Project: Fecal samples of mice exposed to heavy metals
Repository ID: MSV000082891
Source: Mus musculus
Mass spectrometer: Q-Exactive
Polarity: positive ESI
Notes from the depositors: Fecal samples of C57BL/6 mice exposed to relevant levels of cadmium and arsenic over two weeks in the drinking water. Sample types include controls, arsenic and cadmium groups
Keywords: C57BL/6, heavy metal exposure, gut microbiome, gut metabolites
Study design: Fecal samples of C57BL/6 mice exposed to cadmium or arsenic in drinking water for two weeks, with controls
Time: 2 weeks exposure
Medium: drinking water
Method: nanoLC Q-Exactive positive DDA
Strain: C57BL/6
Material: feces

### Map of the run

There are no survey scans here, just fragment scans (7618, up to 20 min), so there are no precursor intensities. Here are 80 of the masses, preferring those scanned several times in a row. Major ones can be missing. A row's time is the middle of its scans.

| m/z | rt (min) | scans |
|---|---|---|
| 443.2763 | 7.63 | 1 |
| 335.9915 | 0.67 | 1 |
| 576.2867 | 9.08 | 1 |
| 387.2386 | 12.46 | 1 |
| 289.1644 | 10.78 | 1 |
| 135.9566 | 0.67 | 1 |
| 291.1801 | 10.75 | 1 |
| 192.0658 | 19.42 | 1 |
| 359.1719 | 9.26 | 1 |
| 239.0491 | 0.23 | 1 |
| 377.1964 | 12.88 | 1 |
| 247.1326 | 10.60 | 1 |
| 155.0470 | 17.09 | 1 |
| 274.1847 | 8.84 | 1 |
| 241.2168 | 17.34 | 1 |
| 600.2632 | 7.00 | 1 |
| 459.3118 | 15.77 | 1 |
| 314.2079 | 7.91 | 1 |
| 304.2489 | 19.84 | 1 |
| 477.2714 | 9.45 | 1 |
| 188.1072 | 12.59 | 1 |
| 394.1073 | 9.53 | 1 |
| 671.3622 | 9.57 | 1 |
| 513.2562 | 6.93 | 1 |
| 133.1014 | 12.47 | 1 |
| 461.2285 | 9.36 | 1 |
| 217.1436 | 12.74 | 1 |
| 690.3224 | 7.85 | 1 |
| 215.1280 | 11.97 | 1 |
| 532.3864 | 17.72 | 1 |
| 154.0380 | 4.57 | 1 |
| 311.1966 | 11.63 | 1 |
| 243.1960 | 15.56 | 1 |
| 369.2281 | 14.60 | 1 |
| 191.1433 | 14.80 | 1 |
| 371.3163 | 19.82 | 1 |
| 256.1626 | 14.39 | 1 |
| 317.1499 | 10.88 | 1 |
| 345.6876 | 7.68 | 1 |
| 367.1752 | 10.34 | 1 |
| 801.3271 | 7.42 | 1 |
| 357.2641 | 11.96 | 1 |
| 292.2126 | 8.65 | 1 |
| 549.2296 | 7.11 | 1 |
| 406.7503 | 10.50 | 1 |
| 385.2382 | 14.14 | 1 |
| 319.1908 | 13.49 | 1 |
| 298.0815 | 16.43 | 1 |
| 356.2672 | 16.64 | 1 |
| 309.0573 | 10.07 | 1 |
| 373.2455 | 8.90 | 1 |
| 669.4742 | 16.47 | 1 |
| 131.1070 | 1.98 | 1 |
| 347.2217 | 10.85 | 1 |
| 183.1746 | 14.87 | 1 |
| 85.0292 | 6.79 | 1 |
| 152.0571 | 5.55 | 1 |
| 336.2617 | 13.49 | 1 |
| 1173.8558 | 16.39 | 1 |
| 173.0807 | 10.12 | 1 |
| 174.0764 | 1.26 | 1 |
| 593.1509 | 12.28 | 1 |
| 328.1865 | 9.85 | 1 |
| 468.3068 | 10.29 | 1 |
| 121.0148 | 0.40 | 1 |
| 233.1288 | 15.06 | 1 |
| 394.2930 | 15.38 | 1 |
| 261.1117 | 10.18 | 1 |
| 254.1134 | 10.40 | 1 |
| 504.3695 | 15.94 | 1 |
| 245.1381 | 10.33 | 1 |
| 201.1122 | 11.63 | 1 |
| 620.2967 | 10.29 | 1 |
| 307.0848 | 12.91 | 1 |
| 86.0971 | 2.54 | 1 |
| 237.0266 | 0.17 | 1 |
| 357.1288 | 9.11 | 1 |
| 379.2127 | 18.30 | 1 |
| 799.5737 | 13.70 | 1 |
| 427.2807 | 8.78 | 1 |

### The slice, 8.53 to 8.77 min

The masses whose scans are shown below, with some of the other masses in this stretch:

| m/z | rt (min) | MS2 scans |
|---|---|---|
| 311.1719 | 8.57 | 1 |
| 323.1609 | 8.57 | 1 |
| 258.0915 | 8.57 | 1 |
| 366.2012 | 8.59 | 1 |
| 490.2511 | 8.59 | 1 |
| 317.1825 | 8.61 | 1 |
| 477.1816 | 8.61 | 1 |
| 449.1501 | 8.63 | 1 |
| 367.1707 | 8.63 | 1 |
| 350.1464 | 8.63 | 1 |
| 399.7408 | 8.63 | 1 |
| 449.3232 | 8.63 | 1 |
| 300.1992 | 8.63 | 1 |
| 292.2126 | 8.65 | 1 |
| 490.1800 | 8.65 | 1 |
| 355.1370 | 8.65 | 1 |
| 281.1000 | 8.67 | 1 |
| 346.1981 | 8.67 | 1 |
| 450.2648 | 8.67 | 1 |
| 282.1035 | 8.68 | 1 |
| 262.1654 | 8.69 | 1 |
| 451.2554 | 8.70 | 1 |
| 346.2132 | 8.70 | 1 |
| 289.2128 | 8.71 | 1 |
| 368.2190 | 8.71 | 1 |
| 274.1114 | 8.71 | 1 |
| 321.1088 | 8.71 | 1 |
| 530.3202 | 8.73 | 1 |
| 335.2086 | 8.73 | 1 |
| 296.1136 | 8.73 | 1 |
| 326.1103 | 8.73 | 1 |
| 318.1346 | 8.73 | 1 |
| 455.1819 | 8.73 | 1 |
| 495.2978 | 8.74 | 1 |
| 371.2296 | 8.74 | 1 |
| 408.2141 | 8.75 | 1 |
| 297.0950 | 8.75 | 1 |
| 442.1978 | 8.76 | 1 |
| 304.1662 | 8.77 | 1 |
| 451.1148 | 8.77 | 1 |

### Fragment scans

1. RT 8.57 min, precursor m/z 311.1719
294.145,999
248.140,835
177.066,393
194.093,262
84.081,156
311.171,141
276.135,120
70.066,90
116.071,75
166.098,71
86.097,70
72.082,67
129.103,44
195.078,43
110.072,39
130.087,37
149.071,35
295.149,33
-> Ion formula C14H23N4O4+; adduct and structure open.
Annotated peaks: m/z 70.066 C4H8N+ | m/z 72.082 C4H10N+ | m/z 84.081 C5H10N+ | m/z 86.097 C5H12N+ | m/z 116.071 C5H10NO2+ | m/z 129.103 C6H13N2O+ | m/z 166.098 C8H12N3O+ | m/z 177.066 C9H9N2O2+ | m/z 194.093 C9H12N3O2+ | m/z 195.078 C9H11N2O3+ | m/z 248.140 C13H18N3O2+ (loss of CH5NO2) | m/z 276.135 C14H18N3O3+ (loss of H2O + NH3) | m/z 294.145 C14H20N3O4+ (loss of NH3) | m/z 311.171 precursor

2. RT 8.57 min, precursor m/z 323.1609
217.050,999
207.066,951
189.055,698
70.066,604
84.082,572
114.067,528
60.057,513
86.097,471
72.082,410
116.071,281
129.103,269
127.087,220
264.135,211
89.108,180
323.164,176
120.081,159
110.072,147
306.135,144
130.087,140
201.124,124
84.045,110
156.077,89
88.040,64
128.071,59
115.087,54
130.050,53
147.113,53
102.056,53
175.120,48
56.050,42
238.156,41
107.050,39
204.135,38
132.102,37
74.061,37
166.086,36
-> C16H23N2O5+; most likely C16H22N2O5 as [M+H]+. No structure assigned.
Annotated peaks: m/z 56.050 C3H6N+ | m/z 70.066 C4H8N+ | m/z 72.082 C4H10N+ | m/z 84.045 C4H6NO+ | m/z 84.082 C5H10N+ | m/z 86.097 C5H12N+ | m/z 88.040 C3H6NO2+ | m/z 89.108 C4H13N2+ | m/z 102.056 C4H8NO2+ | m/z 115.087 C5H11N2O+ | m/z 116.071 C5H10NO2+ | m/z 120.081 C8H10N+ | m/z 127.087 C6H11N2O+ | m/z 128.071 C6H10NO2+ | m/z 129.103 C6H13N2O+ | m/z 130.050 C5H8NO3+ | m/z 130.087 C6H12NO2+ | m/z 147.113 C6H15N2O2+ | m/z 189.055 C11H9O3+ | m/z 201.124 C9H17N2O3+ | m/z 207.066 C11H11O4+ | m/z 306.135 C16H20NO5+ (loss of NH3) | m/z 323.164 precursor

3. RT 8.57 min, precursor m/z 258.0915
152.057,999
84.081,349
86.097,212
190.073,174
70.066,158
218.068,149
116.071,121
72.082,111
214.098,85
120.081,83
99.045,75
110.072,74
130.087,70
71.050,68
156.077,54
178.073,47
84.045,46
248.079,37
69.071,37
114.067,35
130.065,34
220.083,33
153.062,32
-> Small ions: 156.077 C6H10N3O2+, 120.081 C8H10N+, 116.071 C5H10NO2+, 110.072 C5H8N3+, 99.045 C5H7O2+, 86.097 C5H12N+, 84.081 C5H10N+, 72.082 C4H10N+, 71.050 C4H7O+, 70.066 C4H8N+. Commonly read as 86.097 (leucine or isoleucine immonium), 84.081 (lysine or pipecolate immonium), 70.066 (proline immonium), though other structures fit.

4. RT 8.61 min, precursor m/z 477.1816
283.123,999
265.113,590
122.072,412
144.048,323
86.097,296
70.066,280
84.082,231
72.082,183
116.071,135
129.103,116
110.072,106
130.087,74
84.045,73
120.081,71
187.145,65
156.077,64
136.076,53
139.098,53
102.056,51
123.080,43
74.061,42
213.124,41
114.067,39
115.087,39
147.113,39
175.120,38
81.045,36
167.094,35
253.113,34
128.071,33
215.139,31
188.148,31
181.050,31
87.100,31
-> Small ions: 156.077 C6H10N3O2+, 139.098 C6H11N4+, 122.072 C6H8N3+, 120.081 C8H10N+, 116.071 C5H10NO2+, 110.072 C5H8N3+, 102.056 C4H8NO2+, 86.097 C5H12N+, 84.082 C5H10N+, 84.045 C4H6NO+, 72.082 C4H10N+, 70.066 C4H8N+. Commonly read as 86.097 (leucine or isoleucine immonium), 84.082 (lysine or pipecolate immonium), 70.066 (proline immonium), though other structures fit.

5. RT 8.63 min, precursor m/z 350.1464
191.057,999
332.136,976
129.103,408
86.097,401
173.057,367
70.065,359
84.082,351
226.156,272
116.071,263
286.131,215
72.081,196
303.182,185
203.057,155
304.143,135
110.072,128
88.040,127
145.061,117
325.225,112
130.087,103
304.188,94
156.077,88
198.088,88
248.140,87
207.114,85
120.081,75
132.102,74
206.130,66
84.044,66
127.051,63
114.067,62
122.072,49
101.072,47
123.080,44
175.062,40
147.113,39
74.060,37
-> C15H20N5O5+; most likely C15H19N5O5 as [M+H]+. No structure assigned.
Annotated peaks: m/z 70.065 C4H8N+ | m/z 72.081 C4H10N+ | m/z 84.044 C4H6NO+ | m/z 84.082 C5H10N+ | m/z 86.097 C5H12N+ | m/z 88.040 C3H6NO2+ | m/z 101.072 C4H9N2O+ | m/z 110.072 C5H8N3+ | m/z 114.067 C4H8N3O+ | m/z 116.071 C5H10NO2+ | m/z 120.081 C8H10N+ | m/z 122.072 C6H8N3+ | m/z 127.051 C5H7N2O2+ | m/z 129.103 C6H13N2O+ | m/z 130.087 C6H12NO2+ | m/z 132.102 C6H14NO2+ | m/z 145.061 C5H9N2O3+ | m/z 156.077 C6H10N3O2+ | m/z 173.057 C6H9N2O4+ | m/z 191.057 C8H7N4O2+ | m/z 198.088 C8H12N3O3+ | m/z 203.057 C9H7N4O2+ | m/z 206.130 C11H16N3O+ | m/z 207.114 C11H15N2O2+ | m/z 248.140 C13H18N3O2+ | m/z 286.131 C14H16N5O2+ (loss of CH2O2 + H2O) | m/z 304.143 C14H18N5O3+ (loss of CH2O2) | m/z 332.136 C15H18N5O4+ (loss of H2O)

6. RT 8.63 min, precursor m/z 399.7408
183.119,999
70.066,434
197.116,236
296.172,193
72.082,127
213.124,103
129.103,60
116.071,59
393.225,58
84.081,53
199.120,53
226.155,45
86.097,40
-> Small ions: 116.071 C5H10NO2+, 84.081 C5H10N+, 72.082 C4H10N+, 70.066 C4H8N+. Commonly read as 70.066 (proline immonium), though other structures fit.

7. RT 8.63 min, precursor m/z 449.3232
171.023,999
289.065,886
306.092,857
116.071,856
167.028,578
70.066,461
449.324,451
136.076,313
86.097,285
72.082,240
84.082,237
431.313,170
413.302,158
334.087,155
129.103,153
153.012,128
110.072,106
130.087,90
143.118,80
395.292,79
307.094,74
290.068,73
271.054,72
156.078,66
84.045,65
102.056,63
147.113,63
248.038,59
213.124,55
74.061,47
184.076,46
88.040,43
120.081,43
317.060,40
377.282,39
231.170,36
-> Mass differences fit H2O to 431.313, 2 H2O to 413.302. Small ions: 147.113 C6H15N2O2+, 116.071 C5H10NO2+, 110.072 C5H8N3+, 102.056 C4H8NO2+, 86.097 C5H12N+, 84.082 C5H10N+, 84.045 C4H6NO+, 72.082 C4H10N+, 70.066 C4H8N+. Commonly read as 84.082 (lysine or pipecolate immonium), 70.066 (proline immonium), though other structures fit.

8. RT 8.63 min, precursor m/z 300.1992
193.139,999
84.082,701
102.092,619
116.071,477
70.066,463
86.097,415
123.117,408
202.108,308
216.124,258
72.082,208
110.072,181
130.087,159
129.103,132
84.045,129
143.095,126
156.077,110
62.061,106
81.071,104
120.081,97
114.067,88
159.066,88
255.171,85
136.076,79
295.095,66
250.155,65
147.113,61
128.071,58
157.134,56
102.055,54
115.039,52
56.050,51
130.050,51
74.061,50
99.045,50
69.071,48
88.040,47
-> Small ions: 147.113 C6H15N2O2+, 123.117 C9H15+, 116.071 C5H10NO2+, 102.092 C5H12NO+, 102.055 C4H8NO2+, 86.097 C5H12N+, 84.082 C5H10N+, 84.045 C4H6NO+, 81.071 C6H9+, 74.061 C3H8NO+, 72.082 C4H10N+, 70.066 C4H8N+, 62.061 C2H8NO+, 56.050 C3H6N+. Commonly read as 86.097 (leucine or isoleucine immonium), 84.082 (lysine or pipecolate immonium), 70.066 (proline immonium), though other structures fit.

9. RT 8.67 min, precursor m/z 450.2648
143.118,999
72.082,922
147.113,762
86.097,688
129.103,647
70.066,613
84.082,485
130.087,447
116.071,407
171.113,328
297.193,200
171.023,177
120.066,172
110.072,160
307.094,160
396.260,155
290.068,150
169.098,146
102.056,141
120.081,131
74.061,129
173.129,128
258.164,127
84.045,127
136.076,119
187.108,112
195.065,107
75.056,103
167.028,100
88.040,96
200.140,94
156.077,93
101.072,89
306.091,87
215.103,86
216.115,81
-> Small ions: 156.077 C6H10N3O2+, 147.113 C6H15N2O2+, 120.081 C8H10N+, 120.066 C4H10NO3+, 116.071 C5H10NO2+, 110.072 C5H8N3+, 102.056 C4H8NO2+, 101.072 C4H9N2O+, 88.040 C3H6NO2+, 86.097 C5H12N+, 84.082 C5H10N+, 84.045 C4H6NO+, 75.056 C2H7N2O+, 74.061 C3H8NO+, 72.082 C4H10N+, 70.066 C4H8N+. Commonly read as 110.072 (histidine immonium), 86.097 (leucine or isoleucine immonium), 84.082 (lysine or pipecolate immonium), though other structures fit.

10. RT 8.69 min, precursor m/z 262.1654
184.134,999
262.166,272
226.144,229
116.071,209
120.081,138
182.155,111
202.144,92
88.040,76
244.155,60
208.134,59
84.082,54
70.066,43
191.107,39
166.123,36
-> Ion formula C12H24NO5+; adduct and structure open.
Annotated peaks: m/z 70.066 C4H8N+ | m/z 84.082 C5H10N+ | m/z 88.040 C3H6NO2+ | m/z 116.071 C5H10NO2+ | m/z 120.081 C8H10N+ | m/z 182.155 C11H20NO+ (loss of CH4O4) | m/z 184.134 C10H18NO2+ (loss of C2H6O3) | m/z 202.144 C10H20NO3+ (loss of C2H4O2) | m/z 208.134 C12H18NO2+ (loss of 3 H2O) | m/z 226.144 C12H20NO3+ (loss of 2 H2O) | m/z 244.155 C12H22NO4+ (loss of H2O) | m/z 262.166 precursor

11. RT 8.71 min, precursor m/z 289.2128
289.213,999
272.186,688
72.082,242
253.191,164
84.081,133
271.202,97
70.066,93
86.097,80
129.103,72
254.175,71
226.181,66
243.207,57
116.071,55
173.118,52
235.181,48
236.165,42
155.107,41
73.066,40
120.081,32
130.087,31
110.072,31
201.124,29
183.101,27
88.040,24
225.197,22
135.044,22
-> Ion formula C14H29N2O4+; adduct and structure open.
Annotated peaks: m/z 70.066 C4H8N+ | m/z 72.082 C4H10N+ | m/z 73.066 C4H9O+ | m/z 84.081 C5H10N+ | m/z 86.097 C5H12N+ | m/z 116.071 C5H10NO2+ | m/z 120.081 C8H10N+ | m/z 129.103 C6H13N2O+ | m/z 130.087 C6H12NO2+ | m/z 155.107 C9H15O2+ | m/z 173.118 C9H17O3+ | m/z 201.124 C9H17N2O3+ (loss of C5H12O) | m/z 226.181 C13H24NO2+ (loss of CH5NO2) | m/z 235.181 C14H23N2O+ (loss of 3 H2O) | m/z 236.165 C14H22NO2+ (loss of 2 H2O + NH3) | m/z 243.207 C13H27N2O2+ (loss of CH2O2) | m/z 253.191 C14H25N2O2+ (loss of 2 H2O) | m/z 254.175 C14H24NO3+ (loss of H2O + NH3) | m/z 271.202 C14H27N2O3+ (loss of H2O) | m/z 272.186 C14H26NO4+ (loss of NH3) | m/z 289.213 precursor

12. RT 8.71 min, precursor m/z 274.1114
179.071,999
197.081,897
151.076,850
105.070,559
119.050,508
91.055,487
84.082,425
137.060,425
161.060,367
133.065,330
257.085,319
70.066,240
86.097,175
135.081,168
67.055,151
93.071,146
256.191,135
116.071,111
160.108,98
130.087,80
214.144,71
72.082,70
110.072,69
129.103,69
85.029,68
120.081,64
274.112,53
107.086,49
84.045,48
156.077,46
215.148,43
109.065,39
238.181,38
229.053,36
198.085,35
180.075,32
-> Tentative composition C12H20NO4S+.
Annotated peaks: m/z 67.055 C5H7+ | m/z 85.029 C4H5O2+ | m/z 91.055 C7H7+ | m/z 93.071 C7H9+ | m/z 105.070 C8H9+ | m/z 107.086 C8H11+ | m/z 119.050 C8H7O+ | m/z 133.065 C9H9O+ | m/z 135.081 C9H11O+ | m/z 137.060 C8H9O2+ | m/z 151.076 C9H11O2+ | m/z 161.060 C10H9O2+ | m/z 179.071 C10H11O3+ | m/z 197.081 C10H13O4+ (loss of C2H7NS) | m/z 214.144 C11H20NO3+ (loss of COS) | m/z 257.085 C12H17O4S+ (loss of NH3) | m/z 274.112 precursor

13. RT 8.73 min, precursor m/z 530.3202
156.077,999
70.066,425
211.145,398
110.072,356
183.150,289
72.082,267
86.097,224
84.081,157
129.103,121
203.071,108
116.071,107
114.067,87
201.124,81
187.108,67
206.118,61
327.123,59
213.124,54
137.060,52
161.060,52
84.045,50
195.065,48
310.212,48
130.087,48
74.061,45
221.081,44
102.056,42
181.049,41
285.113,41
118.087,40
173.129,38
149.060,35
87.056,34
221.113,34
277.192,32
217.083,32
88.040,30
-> C24H44N5O8+; most likely C24H43N5O8 as [M+H]+. No structure assigned. This scan alone may not settle the call.
Annotated peaks: m/z 70.066 C4H8N+ | m/z 72.082 C4H10N+ | m/z 74.061 C3H8NO+ | m/z 84.045 C4H6NO+ | m/z 84.081 C5H10N+ | m/z 86.097 C5H12N+ | m/z 102.056 C4H8NO2+ | m/z 110.072 C5H8N3+ | m/z 114.067 C4H8N3O+ | m/z 116.071 C5H10NO2+ | m/z 118.087 C5H12NO2+ | m/z 129.103 C6H13N2O+ | m/z 130.087 C6H12NO2+ | m/z 137.060 C8H9O2+ | m/z 156.077 C6H10N3O2+ | m/z 161.060 C10H9O2+ | m/z 183.150 C10H19N2O+ | m/z 187.108 C8H15N2O3+ | m/z 201.124 C9H17N2O3+ | m/z 203.071 C12H11O3+ | m/z 206.118 C12H16NO2+ | m/z 211.145 C11H19N2O2+ | m/z 213.124 C10H17N2O3+ | m/z 221.081 C12H13O4+ | m/z 285.113 C17H17O4+

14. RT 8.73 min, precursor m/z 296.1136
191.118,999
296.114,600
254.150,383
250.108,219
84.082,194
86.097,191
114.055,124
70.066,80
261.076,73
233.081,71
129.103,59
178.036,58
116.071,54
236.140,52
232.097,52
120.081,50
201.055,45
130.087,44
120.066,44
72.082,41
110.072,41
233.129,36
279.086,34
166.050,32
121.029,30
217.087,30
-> C14H18NO6+; most likely C14H17NO6 as [M+H]+. No structure assigned.

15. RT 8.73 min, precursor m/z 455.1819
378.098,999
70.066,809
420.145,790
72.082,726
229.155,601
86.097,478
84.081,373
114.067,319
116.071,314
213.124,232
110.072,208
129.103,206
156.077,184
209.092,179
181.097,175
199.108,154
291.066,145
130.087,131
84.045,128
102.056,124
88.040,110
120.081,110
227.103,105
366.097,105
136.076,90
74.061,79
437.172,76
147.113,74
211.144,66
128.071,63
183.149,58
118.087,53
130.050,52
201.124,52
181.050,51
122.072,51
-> Mass differences fit H2O + NH3 to 420.145. Small ions: 156.077 C6H10N3O2+, 147.113 C6H15N2O2+, 130.050 C5H8NO3+, 122.072 C6H8N3+, 120.081 C8H10N+, 118.087 C5H12NO2+, 116.071 C5H10NO2+, 114.067 C4H8N3O+, 110.072 C5H8N3+, 102.056 C4H8NO2+, 88.040 C3H6NO2+, 86.097 C5H12N+, 84.081 C5H10N+, 84.045 C4H6NO+, 74.061 C3H8NO+, 72.082 C4H10N+, 70.066 C4H8N+. Commonly read as 110.072 (histidine immonium), 86.097 (leucine or isoleucine immonium), 84.081 (lysine or pipecolate immonium), though other structures fit.

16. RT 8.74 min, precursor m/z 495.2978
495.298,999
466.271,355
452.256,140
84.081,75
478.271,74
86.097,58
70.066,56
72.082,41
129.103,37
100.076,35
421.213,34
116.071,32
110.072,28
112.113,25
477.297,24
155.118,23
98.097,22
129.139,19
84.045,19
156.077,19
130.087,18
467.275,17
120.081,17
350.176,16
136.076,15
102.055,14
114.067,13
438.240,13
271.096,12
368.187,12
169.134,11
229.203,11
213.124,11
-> C28H39N4O4+; most likely C28H38N4O4 as [M+H]+. No structure assigned.
Annotated peaks: m/z 70.066 C4H8N+ | m/z 72.082 C4H10N+ | m/z 84.045 C4H6NO+ | m/z 84.081 C5H10N+ | m/z 86.097 C5H12N+ | m/z 98.097 C6H12N+ | m/z 100.076 C5H10NO+ | m/z 110.072 C5H8N3+ | m/z 112.113 C7H14N+ | m/z 116.071 C5H10NO2+ | m/z 120.081 C8H10N+ | m/z 129.103 C6H13N2O+ | m/z 129.139 C7H17N2+ | m/z 130.087 C6H12NO2+ | m/z 136.076 C8H10NO+ | m/z 155.118 C8H15N2O+ | m/z 156.077 C6H10N3O2+ | m/z 350.176 C22H24NO3+ | m/z 421.213 C25H29N2O4+ (loss of C3H10N2) | m/z 452.256 C26H34N3O4+ (loss of C2H5N) | m/z 466.271 C27H36N3O4+ (loss of CH3N) | m/z 478.271 C28H36N3O4+ (loss of NH3) | m/z 495.298 precursor
Candidates for C28H38N4O4 [M+H]+, with the chance of each: 0.11 O=C1CC2NCCCNCCCCN(CCCN1)C(=O)CCc1ccc(O)c(c1)Oc1ccc2cc1 (in silico) | 0.04 O=C1CC(c2ccc(O)cc2)NCCCNCCCCN(C(=O)C=Cc2ccc(O)cc2)CCCN1 | 0.03 O=C1CC2NCCCNCCCCN(CCCN1)C(=O)C(Cc1ccc(O)cc1)c1cc2ccc1O (in silico) | 0.82 something else

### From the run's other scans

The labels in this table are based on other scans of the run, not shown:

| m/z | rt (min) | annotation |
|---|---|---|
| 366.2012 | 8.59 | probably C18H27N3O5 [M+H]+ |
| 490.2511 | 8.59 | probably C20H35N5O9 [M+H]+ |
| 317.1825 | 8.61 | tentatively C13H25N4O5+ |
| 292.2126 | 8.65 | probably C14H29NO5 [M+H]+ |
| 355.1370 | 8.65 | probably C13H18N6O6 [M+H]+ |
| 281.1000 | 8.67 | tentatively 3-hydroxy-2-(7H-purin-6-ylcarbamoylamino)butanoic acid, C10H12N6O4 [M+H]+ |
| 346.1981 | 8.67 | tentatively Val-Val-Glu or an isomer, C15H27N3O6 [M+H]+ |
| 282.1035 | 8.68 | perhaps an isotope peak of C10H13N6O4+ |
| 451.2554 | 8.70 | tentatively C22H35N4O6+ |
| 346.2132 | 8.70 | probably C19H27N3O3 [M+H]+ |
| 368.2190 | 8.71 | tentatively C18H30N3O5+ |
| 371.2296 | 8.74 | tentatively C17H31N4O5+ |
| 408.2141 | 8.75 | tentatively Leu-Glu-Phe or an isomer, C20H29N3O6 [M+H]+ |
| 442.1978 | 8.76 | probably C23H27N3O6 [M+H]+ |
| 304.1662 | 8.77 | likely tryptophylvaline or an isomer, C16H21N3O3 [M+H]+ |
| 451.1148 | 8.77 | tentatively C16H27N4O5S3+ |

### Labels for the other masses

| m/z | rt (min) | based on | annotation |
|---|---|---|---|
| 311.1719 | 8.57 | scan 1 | C14H23N4O4+ |
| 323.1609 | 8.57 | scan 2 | probably C16H22N2O5 [M+H]+ |
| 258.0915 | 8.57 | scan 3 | unknown |
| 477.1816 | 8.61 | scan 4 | unknown |
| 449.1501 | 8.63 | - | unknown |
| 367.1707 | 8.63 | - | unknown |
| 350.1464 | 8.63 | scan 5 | probably C15H19N5O5 [M+H]+ |
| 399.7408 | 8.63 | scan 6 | unknown |
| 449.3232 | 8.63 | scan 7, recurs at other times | unknown (perhaps background, or a peak's tail) |
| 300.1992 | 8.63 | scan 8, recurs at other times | unknown (perhaps background, or a peak's tail) |
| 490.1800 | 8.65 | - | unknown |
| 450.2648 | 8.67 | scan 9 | unknown |
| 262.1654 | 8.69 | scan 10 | C12H24NO5+ |
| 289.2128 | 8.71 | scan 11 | C14H29N2O4+ |
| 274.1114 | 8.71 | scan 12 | tentatively C12H20NO4S+ |
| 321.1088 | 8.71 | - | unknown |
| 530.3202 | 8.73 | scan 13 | probably C24H43N5O8 [M+H]+ |
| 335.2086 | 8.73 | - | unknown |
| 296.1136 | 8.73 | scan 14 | probably C14H17NO6 [M+H]+ |
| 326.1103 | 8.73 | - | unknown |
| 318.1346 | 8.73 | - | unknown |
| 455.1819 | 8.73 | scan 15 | unknown |
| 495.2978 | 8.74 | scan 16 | probably C28H38N4O4 [M+H]+ |
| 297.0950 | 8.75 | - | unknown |